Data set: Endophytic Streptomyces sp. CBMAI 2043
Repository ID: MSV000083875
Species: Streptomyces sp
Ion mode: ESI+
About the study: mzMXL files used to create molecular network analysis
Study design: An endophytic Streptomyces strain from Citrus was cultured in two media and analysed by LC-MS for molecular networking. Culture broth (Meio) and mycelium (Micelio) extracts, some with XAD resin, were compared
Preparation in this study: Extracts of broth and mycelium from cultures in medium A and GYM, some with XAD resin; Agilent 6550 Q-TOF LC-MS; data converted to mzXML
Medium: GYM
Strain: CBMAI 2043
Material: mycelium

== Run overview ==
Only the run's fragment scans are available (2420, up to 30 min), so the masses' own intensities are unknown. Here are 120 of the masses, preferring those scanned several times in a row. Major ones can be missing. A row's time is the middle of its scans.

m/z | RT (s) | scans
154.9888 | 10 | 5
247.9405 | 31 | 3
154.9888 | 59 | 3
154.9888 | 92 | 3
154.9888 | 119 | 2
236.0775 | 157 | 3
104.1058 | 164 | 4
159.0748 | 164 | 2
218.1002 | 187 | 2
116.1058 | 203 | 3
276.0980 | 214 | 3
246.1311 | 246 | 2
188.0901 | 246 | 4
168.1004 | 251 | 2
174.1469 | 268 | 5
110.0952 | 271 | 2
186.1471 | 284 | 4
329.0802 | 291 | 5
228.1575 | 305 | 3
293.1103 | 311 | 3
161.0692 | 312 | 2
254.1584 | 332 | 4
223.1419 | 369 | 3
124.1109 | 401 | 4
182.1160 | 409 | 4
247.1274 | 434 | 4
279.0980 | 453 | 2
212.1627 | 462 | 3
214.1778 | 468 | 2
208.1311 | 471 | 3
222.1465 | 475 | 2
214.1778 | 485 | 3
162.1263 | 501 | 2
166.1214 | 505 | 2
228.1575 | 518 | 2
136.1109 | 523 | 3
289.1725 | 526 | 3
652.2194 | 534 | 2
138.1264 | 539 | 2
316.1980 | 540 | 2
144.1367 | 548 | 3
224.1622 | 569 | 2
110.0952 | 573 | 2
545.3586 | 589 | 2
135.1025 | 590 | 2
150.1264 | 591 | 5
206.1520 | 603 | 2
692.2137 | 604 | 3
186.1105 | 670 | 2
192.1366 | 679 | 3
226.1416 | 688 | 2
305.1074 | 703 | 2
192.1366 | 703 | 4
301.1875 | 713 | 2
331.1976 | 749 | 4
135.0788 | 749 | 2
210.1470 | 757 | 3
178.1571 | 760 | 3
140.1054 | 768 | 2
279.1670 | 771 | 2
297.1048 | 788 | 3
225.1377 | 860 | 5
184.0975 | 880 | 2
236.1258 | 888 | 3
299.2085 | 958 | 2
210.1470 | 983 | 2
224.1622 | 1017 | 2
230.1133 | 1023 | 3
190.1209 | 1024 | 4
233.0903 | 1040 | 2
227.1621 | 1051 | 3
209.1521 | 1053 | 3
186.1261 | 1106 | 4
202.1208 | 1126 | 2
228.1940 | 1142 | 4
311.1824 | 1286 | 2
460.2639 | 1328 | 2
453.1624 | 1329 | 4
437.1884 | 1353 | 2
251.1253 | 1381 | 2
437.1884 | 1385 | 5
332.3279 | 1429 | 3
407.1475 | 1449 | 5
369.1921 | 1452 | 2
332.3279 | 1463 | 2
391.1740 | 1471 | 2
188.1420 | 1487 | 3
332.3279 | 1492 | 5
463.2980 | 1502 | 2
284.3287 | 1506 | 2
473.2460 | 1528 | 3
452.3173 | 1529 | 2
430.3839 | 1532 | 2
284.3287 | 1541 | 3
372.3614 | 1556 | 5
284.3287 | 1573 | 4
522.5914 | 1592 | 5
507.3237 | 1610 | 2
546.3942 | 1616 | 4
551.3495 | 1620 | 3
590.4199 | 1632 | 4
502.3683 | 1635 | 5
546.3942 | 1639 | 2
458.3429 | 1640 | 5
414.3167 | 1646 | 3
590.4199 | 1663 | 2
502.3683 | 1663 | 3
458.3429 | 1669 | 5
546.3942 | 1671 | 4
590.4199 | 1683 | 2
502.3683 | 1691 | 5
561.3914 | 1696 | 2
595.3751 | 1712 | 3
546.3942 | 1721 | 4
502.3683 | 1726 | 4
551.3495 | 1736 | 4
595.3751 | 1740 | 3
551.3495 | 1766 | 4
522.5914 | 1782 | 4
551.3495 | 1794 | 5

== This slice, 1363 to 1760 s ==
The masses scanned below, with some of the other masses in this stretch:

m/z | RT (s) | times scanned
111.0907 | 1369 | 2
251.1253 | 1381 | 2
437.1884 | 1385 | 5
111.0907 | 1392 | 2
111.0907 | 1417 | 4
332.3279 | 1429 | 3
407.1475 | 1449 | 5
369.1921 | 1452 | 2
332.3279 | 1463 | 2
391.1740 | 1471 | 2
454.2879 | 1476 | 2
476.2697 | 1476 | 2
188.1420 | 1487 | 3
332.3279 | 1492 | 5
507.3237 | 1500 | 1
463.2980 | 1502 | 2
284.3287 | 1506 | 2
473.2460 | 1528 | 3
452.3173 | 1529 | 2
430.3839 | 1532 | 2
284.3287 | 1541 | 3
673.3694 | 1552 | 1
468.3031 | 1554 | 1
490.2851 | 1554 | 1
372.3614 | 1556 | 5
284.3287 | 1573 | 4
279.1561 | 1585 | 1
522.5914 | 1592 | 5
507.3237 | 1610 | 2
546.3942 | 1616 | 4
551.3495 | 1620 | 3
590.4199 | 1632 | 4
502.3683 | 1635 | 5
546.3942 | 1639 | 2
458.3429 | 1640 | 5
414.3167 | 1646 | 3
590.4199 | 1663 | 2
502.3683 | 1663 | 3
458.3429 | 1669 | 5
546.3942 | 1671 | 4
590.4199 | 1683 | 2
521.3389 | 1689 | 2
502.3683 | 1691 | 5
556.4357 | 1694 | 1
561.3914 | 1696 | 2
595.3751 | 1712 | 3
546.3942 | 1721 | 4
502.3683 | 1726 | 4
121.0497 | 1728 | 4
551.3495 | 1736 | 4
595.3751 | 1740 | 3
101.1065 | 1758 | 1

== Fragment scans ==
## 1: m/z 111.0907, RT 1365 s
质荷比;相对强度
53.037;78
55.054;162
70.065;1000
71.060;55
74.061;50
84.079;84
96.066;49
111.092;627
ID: Composition C6H11N2+; not identified further. (p = 1.00).
Peak assignments:
  55.054 = C4H7+ loss of C2H4N2
  70.065 = C4H8N+ loss of C2H3N
  71.060 = C3H7N2+ loss of C3H4
  111.092 = precursor

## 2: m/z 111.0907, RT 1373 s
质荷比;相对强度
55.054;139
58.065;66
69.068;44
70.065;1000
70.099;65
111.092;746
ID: Composition C6H11N2+; not identified further. (p = 1.00).
Peak assignments:
  55.054 = C4H7+ loss of C2H4N2
  58.065 = C3H8N+ loss of C3H3N
  70.065 = C4H8N+ loss of C2H3N
  111.092 = precursor

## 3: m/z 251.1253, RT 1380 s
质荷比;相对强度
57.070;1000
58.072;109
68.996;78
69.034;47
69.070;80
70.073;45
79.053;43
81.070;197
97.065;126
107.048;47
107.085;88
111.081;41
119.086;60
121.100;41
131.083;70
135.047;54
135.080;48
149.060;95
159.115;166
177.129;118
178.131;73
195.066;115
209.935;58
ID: Composition C14H19O4+; not identified further. This scan alone may not settle the call. (p = 0.96).
Possible structures for C14H18O4 [M+H]+ (probability):
  C=CC1(C)COC(=O)C12OC(C(C)CC)=CC2=O: 12%
  none of these: 88%
Peak assignments:
  57.070 = C4H9+ loss of C10H10O4
  68.996 = C3HO2+ loss of C11H18O2
  69.034 = C4H5O+ loss of C10H14O3
  69.070 = C5H9+ loss of C9H10O4
  79.053 = C6H7+ loss of C8H12O4
  81.070 = C6H9+ loss of C8H10O4
  97.065 = C6H9O+ loss of C8H10O3
  107.085 = C8H11+ loss of C6H8O4
  111.081 = C7H11O+ loss of C7H8O3
  119.086 = C9H11+ loss of C5H8O4
  121.100 = C9H13+ loss of C5H6O4
  135.080 = C9H11O+ loss of C5H8O3
  149.060 = C9H9O2+ loss of C5H10O2

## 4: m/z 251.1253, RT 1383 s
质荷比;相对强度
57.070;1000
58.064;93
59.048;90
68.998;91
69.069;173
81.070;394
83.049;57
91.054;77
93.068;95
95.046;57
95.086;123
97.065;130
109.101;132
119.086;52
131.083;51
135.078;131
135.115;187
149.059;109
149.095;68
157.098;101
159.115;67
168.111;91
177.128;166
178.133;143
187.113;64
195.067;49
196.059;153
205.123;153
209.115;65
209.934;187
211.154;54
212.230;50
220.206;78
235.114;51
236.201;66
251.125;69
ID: Composition C14H19O4+; not identified further. (p = 0.97).
Possible structures for C14H18O4 [M+H]+ (probability):
  C=CC1(C)COC(=O)C12OC(C(C)CC)=CC2=O: 14%
  3,6-ditert-butylfuro[3,2-b]furan-2,5-dione, CC(C)(C)C1=C2OC(=O)C(C(C)(C)C)=C2OC1=O: 4%
  none of these: 82%
Peak assignments:
  57.070 = C4H9+ loss of C10H10O4
  59.048 = C3H7O+ loss of C11H12O3
  68.998 = C3HO2+ loss of C11H18O2
  69.069 = C5H9+ loss of C9H10O4
  81.070 = C6H9+ loss of C8H10O4
  83.049 = C5H7O+ loss of C9H12O3
  91.054 = C7H7+ loss of C7H12O4
  95.086 = C7H11+ loss of C7H8O4
  97.065 = C6H9O+ loss of C8H10O3
  109.101 = C8H13+ loss of C6H6O4
  119.086 = C9H11+ loss of C5H8O4
  149.059 = C9H9O2+ loss of C5H10O2
  177.128 = C12H17O+ loss of C2H2O3
  205.123 = C13H17O2+ loss of CH2O2
  251.125 = precursor

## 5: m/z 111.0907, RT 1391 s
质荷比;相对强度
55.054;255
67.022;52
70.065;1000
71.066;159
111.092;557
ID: Composition C6H11N2+; not identified further. (p = 1.00).
Peak assignments:
  55.054 = C4H7+ loss of C2H4N2
  70.065 = C4H8N+ loss of C2H3N
  111.092 = precursor

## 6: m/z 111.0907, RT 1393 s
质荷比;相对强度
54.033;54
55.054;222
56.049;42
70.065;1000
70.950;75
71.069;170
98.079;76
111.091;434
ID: Composition C6H11N2+; not identified further. (p = 1.00).
Peak assignments:
  54.033 = C3H4N+ loss of C3H7N
  55.054 = C4H7+ loss of C2H4N2
  56.049 = C3H6N+ loss of C3H5N
  70.065 = C4H8N+ loss of C2H3N
  111.091 = precursor

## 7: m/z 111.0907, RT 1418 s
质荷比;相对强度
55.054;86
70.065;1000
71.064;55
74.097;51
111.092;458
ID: Composition C6H11N2+; not identified further. (p = 1.00).
Peak assignments:
  55.054 = C4H7+ loss of C2H4N2
  70.065 = C4H8N+ loss of C2H3N
  111.092 = precursor

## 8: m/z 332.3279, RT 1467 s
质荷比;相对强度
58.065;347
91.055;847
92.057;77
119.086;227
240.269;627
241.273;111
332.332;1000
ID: Composition C23H42N+; not identified further. (p = 1.00). Likely class: Benzene and substituted derivatives.
Peak assignments:
  58.065 = C3H8N+
  91.055 = C7H7+
  119.086 = C9H11+
  240.269 = C16H34N+ loss of C7H8
  332.332 = precursor

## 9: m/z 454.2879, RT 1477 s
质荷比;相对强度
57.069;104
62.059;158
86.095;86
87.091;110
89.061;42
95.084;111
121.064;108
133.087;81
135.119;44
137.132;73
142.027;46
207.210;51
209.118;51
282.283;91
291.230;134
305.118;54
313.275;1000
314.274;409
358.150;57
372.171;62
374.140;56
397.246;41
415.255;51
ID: Fragments are those of a lysophosphatidylethanolamine. Mass fits LPE 16:0, C21H44NO7P, as [M+H]+.
Peak assignments:
  57.069 = C4H9+
  62.059 = C2H8NO+
  207.210 = C15H27+
  209.118 = C12H17O3+
  313.275 = C19H37O3+ loss of C2H8NO4P

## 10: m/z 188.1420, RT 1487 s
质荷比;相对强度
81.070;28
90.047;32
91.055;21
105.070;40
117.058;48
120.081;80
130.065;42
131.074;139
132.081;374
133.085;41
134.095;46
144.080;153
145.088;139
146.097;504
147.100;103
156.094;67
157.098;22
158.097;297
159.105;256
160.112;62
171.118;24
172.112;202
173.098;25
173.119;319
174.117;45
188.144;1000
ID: Likely formula C13H17N ([M+H]+, ion C13H18N+). (p = 0.90).
Peak assignments:
  81.070 = C6H9+ loss of C7H9N
  91.055 = C7H7+ loss of C6H11N
  105.070 = C8H9+ loss of C5H9N
  120.081 = C8H10N+ loss of C5H8
  130.065 = C9H8N+ loss of C4H10
  131.074 = C9H9N+•
  132.081 = C9H10N+ loss of C4H8
  144.080 = C10H10N+ loss of C3H8
  145.088 = C10H11N+•
  146.097 = C10H12N+ loss of C3H6
  156.094 = C12H12+•
  158.097 = C11H12N+ loss of C2H6
  159.105 = C11H13N+•
  160.112 = C11H14N+ loss of C2H4
  171.118 = C13H15+ loss of NH3
  172.112 = C12H14N+ loss of CH4
  173.119 = C12H15N+•
  188.144 = precursor

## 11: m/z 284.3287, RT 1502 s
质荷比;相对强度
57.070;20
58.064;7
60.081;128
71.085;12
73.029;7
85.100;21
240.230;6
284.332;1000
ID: Likely formula C19H42N ([M]+, ion C19H42N+). (p = 1.00). Likely class: Organonitrogen compounds.
Possible structures for C19H42N [M]+ (probability):
  cetrimonium, CCCCCCCCCCCCCCCC[N+](C)(C)C: 18%
  none of these: 82%
Peak assignments:
  57.070 = C4H9+
  58.064 = C3H8N+
  60.081 = C3H10N+
  71.085 = C5H11+
  284.332 = precursor

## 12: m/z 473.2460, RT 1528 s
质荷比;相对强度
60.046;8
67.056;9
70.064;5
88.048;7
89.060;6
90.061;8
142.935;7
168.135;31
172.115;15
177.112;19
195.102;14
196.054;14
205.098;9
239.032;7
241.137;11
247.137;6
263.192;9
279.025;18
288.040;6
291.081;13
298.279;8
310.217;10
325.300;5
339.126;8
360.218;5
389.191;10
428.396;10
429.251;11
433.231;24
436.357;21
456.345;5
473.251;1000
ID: Fragments with one fitting formula: 89.060 C4H9O2+, 70.064 C4H8N+. Commonly read as 89.060 (polyethylene glycol unit), 70.064 (proline immonium), though other structures fit.

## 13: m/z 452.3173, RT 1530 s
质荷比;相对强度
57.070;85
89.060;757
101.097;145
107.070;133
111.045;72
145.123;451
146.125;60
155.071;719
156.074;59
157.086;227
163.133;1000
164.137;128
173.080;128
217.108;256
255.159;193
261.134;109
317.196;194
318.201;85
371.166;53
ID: [M+NH4]+ of C22H42O8; best candidate, uncertain: Bis[2-(2-butoxyethoxy)ethyl] hexandioate, CCCCOCCOCCOC(=O)CCCCC(=O)OCCOCCOCCCC. (p = 0.70).
Possible structures for C22H42O8 [M+NH4]+ (probability):
  Bis[2-(2-butoxyethoxy)ethyl] hexandioate, CCCCOCCOCCOC(=O)CCCCC(=O)OCCOCCOCCCC: 70%
  bis[2-(2-butoxyethoxy)ethyl] 2-propylpropanedioate, CCCCOCCOCCOC(=O)C(CCC)C(=O)OCCOCCOCCCC: 3%
  none of these: 27%
Peak assignments:
  57.070 = C4H9+
  89.060 = C4H9O2+
  101.097 = C6H13O+
  107.070 = C4H11O3+
  111.045 = C6H7O2+
  145.123 = C8H17O2+
  155.071 = C8H11O3+
  157.086 = C8H13O3+
  163.133 = C8H19O3+
  173.080 = C8H13O4+
  217.108 = C10H17O5+

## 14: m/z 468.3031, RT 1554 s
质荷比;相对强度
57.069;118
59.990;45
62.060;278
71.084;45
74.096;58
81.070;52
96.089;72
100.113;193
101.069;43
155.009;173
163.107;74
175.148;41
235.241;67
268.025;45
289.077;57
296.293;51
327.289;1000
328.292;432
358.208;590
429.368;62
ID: lysophosphatidylethanolamine; LPE 17:0; C22H46NO7P; [M+H]+.
Peak assignments:
  57.069 = C4H9+
  62.060 = C2H8NO+
  74.096 = C4H12N+
  81.070 = C6H9+
  100.113 = C6H14N+
  175.148 = C13H19+
  235.241 = C17H31+
  327.289 = C20H39O3+ loss of C2H8NO4P

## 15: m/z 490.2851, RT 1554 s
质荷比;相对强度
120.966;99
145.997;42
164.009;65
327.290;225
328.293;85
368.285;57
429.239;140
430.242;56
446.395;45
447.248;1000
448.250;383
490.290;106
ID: Appears at about the same time as scan 14, and together they fit one molecule, C22H46NO7P, as [M+H]+ there and [M+Na]+ here. Likely the lipid LPE 17:0 (C22H46NO7P, [M+Na]+). (p = 0.89).
Peak assignments:
  145.997 = C2H6NNaO3P+
  164.009 = C2H8NNaO4P+
  327.290 = C20H39O3+ loss of C2H7NNaO4P
  429.239 = C20H39NaO6P+ loss of C2H7NO
  447.248 = C20H41NaO7P+ loss of C2H5N
  490.290 = precursor

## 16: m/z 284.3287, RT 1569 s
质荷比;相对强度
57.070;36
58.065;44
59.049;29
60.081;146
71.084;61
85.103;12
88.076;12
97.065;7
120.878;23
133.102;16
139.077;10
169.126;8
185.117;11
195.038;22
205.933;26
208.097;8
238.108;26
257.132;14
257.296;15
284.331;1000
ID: Composition C19H42N+; not identified further. (p = 1.00). Likely class: Organonitrogen compounds.
Peak assignments:
  57.070 = C4H9+
  58.065 = C3H8N+
  60.081 = C3H10N+
  284.331 = precursor

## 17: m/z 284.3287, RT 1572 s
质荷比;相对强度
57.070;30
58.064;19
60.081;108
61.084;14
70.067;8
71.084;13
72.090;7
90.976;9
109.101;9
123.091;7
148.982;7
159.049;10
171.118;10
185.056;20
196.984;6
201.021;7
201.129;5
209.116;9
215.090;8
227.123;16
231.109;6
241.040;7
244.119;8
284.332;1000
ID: Composition C19H42N+; not identified further. (p = 1.00). Likely class: Organonitrogen compounds.
Peak assignments:
  57.070 = C4H9+
  58.064 = C3H8N+
  60.081 = C3H10N+
  284.332 = precursor

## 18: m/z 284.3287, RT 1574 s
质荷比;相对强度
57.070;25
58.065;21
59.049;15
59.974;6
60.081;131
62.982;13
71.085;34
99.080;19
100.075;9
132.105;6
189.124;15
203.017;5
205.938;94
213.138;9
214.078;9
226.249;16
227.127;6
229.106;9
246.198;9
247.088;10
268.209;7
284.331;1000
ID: Composition C19H42N+; not identified further. (p = 1.00). Likely class: Organonitrogen compounds.
Peak assignments:
  57.070 = C4H9+
  58.065 = C3H8N+
  60.081 = C3H10N+
  71.085 = C5H11+
  284.331 = precursor

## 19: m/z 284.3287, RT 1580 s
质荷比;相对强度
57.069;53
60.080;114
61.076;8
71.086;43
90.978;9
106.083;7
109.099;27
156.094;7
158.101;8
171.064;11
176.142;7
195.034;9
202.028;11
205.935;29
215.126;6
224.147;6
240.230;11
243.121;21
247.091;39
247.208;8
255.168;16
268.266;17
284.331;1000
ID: Composition C19H42N+; not identified further. (p = 1.00). Likely class: Organonitrogen compounds.
Peak assignments:
  57.069 = C4H9+
  60.080 = C3H10N+
  71.086 = C5H11+
  284.331 = precursor

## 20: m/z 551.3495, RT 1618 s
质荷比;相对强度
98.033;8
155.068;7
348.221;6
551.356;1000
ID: Tentatively CCCCCCCCCc1ccc(OCCOCCOCCOCCOCCOCCOCCO)cc1 or a related isomer (C29H52O8, [M+Na]+). (p = 0.51). Likely class: Benzene and substituted derivatives. Another ion of the same compound would help confirm this.
Peak assignments:
  155.068 = C6H12NaO3+
  551.356 = precursor

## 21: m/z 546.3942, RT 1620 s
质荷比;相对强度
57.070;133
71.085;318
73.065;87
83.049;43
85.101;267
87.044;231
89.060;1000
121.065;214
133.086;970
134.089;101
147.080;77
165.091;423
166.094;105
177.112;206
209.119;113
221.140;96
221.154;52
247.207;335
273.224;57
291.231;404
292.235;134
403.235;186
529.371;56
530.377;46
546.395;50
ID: Comes out with scan 20, and together they fit one molecule, C29H52O8, as [M+Na]+ there and [M+NH4]+ here. Tentatively CCCCCCCCCc1ccc(OCCOCCOCCOCCOCCOCCOCCO)cc1 or a related isomer (C29H52O8, [M+NH4]+). (p = 0.52). Likely class: Benzene and substituted derivatives.
Possible structures for C29H52O8 [M+NH4]+ (probability):
  CCCCCCCCCc1ccc(OCCOCCOCCOCCOCCOCCOCCO)cc1: 22%
  CCCCCCC(C)(C)c1ccc(OCCOCCOCCOCCOCCOCCOCCO)cc1: 18%
  none of these: 60%
Peak assignments:
  57.070 = C4H9+
  71.085 = C5H11+
  73.065 = C4H9O+
  83.049 = C5H7O+
  85.101 = C6H13+
  87.044 = C4H7O2+
  121.065 = C8H9O+
  147.080 = C10H11O+
  165.091 = C10H13O2+
  221.154 = C14H21O2+
  247.207 = C17H27O+
  291.231 = C19H31O2+
  403.235 = C20H35O8+ loss of C9H21N
  546.395 = precursor

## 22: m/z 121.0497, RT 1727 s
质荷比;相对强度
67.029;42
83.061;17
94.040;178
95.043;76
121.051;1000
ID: Likely formula C5H4N4 ([M+H]+, ion C5H5N4+). (p = 0.90).
Possible structures for C5H4N4 [M+H]+ (probability):
  Purine, c1ncc2nc[nH]c2n1: 8%
  1H-pyrrolo[2,3-d]imidazol-5-imine, N=C1C=c2[nH]cnc2=N1: 4%
  none of these: 88%
Peak assignments:
  67.029 = C3H3N2+ loss of C2H2N2
  94.040 = C4H4N3+ loss of HCN
  121.051 = precursor

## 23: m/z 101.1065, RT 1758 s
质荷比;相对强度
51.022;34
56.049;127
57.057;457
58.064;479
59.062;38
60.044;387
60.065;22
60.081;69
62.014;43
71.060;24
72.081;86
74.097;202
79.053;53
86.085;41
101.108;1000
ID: Likely formula C5H12N2 ([M+H]+, ion C5H13N2+). (p = 0.75).
Peak assignments:
  51.022 = C4H3+
  56.049 = C3H6N+ loss of C2H7N
  58.064 = C3H8N+ loss of C2H5N
  60.081 = C3H10N+ loss of C2H3N
  71.060 = C3H7N2+ loss of C2H6
  72.081 = C4H10N+ loss of CH3N
  74.097 = C4H12N+ loss of HCN
  101.108 = precursor

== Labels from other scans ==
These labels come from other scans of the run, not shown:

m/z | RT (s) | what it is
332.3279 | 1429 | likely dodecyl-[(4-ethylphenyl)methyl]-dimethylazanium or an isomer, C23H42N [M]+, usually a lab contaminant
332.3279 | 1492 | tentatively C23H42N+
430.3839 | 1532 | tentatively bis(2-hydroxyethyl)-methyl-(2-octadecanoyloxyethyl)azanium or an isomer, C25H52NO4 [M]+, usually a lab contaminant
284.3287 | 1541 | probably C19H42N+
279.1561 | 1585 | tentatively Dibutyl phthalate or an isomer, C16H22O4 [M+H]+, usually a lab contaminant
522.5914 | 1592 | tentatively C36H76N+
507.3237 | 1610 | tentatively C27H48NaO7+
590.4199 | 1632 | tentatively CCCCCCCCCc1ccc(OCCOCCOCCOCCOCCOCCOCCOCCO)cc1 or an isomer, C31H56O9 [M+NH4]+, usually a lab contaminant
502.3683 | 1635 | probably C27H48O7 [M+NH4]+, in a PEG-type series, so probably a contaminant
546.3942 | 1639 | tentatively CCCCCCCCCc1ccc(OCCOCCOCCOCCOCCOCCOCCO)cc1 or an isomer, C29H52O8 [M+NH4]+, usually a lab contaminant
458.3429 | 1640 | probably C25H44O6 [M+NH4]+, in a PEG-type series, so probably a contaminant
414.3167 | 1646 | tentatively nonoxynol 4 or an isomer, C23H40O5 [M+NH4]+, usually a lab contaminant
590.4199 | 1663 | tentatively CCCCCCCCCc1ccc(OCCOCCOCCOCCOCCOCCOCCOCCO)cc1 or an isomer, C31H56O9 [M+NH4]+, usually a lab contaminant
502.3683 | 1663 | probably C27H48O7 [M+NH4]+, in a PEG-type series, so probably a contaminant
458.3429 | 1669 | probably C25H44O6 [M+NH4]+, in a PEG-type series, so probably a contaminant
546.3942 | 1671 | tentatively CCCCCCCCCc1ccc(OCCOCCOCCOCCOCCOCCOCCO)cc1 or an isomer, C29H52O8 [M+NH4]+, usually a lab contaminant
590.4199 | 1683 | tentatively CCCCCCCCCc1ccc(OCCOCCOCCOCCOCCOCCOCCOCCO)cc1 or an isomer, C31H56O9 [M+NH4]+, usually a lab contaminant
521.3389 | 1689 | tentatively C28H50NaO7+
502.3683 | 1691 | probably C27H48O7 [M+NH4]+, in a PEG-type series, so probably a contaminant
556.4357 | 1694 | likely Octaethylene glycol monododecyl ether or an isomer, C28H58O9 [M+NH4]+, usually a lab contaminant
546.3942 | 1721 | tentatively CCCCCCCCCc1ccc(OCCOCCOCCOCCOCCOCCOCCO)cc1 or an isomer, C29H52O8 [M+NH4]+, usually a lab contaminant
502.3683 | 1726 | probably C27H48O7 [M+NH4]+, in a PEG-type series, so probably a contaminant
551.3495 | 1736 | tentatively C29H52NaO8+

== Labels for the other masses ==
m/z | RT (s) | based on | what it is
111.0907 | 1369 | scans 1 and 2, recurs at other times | C6H11N2+ (perhaps background, or a peak's tail)
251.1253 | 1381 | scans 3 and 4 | probably C14H19O4+
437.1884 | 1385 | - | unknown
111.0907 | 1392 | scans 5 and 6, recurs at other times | C6H11N2+ (perhaps background, or a peak's tail)
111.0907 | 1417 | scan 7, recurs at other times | C6H11N2+ (perhaps background, or a peak's tail)
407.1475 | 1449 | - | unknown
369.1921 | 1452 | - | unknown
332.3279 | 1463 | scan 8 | C23H42N+
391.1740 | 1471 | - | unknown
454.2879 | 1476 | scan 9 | LPE 16:0, C21H44NO7P [M+H]+
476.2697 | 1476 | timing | probably [M+Na]+ of the molecule that gives 454.2879 (LPE 16:0)
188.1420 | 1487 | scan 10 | probably C13H17N [M+H]+
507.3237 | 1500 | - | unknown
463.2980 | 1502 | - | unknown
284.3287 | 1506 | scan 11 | probably C19H42N [M]+
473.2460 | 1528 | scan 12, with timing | probably [M+K]+ of the molecule that gives 452.3173 (tentatively Bis[2-(2-butoxyethoxy)ethyl] hexandioate), usually a lab contaminant
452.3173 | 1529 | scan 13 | tentatively Bis[2-(2-butoxyethoxy)ethyl] hexandioate, C22H42O8 [M+NH4]+, usually a lab contaminant
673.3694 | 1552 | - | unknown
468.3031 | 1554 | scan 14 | LPE 17:0, C22H46NO7P [M+H]+
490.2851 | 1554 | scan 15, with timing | probably [M+Na]+ of the molecule that gives 468.3031 (LPE 17:0)
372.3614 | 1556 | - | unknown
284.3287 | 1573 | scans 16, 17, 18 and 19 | C19H42N+
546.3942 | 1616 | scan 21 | tentatively CCCCCCCCCc1ccc(OCCOCCOCCOCCOCCOCCOCCO)cc1 or an isomer, C29H52O8 [M+NH4]+, usually a lab contaminant
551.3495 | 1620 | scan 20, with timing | probably [M+Na]+ of the molecule that gives 546.3942 (tentatively CCCCCCCCCc1ccc(OCCOCCOCCOCCOCCOCCOCCO)cc1 or an isomer), usually a lab contaminant
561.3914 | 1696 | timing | probably [M+Na]+ of the molecule that gives 556.4357 (likely Octaethylene glycol monododecyl ether or an isomer), usually a lab contaminant
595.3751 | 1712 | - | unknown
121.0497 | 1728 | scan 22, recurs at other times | probably C5H4N4 [M+H]+ (perhaps background, or a peak's tail)
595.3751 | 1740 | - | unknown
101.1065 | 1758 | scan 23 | probably C5H12N2 [M+H]+

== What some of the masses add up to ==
- At 1476 s, 2 masses probably come from one molecule, LPE 16:0 (C21H44NO7P): 454.2879 [M+H]+ and 476.2697 [M+Na]+.
- At 1529 s, 2 masses probably come from one molecule, tentatively Bis[2-(2-butoxyethoxy)ethyl] hexandioate (C22H42O8), usually a lab contaminant: 452.3173 [M+NH4]+ and 473.2460 [M+K]+.
- At 1554 s, 2 masses probably come from one molecule, LPE 17:0 (C22H46NO7P): 468.3031 [M+H]+ and 490.2851 [M+Na]+.
- At 1616 s, 2 masses probably come from one molecule, tentatively CCCCCCCCCc1ccc(OCCOCCOCCOCCOCCOCCOCCO)cc1 or an isomer (C29H52O8), usually a lab contaminant: 546.3942 [M+NH4]+ and 551.3495 [M+Na]+.
- At 1694 s, 2 masses probably come from one molecule, likely Octaethylene glycol monododecyl ether or an isomer (C28H58O9), usually a lab contaminant: 556.4357 [M+NH4]+ and 561.3914 [M+Na]+.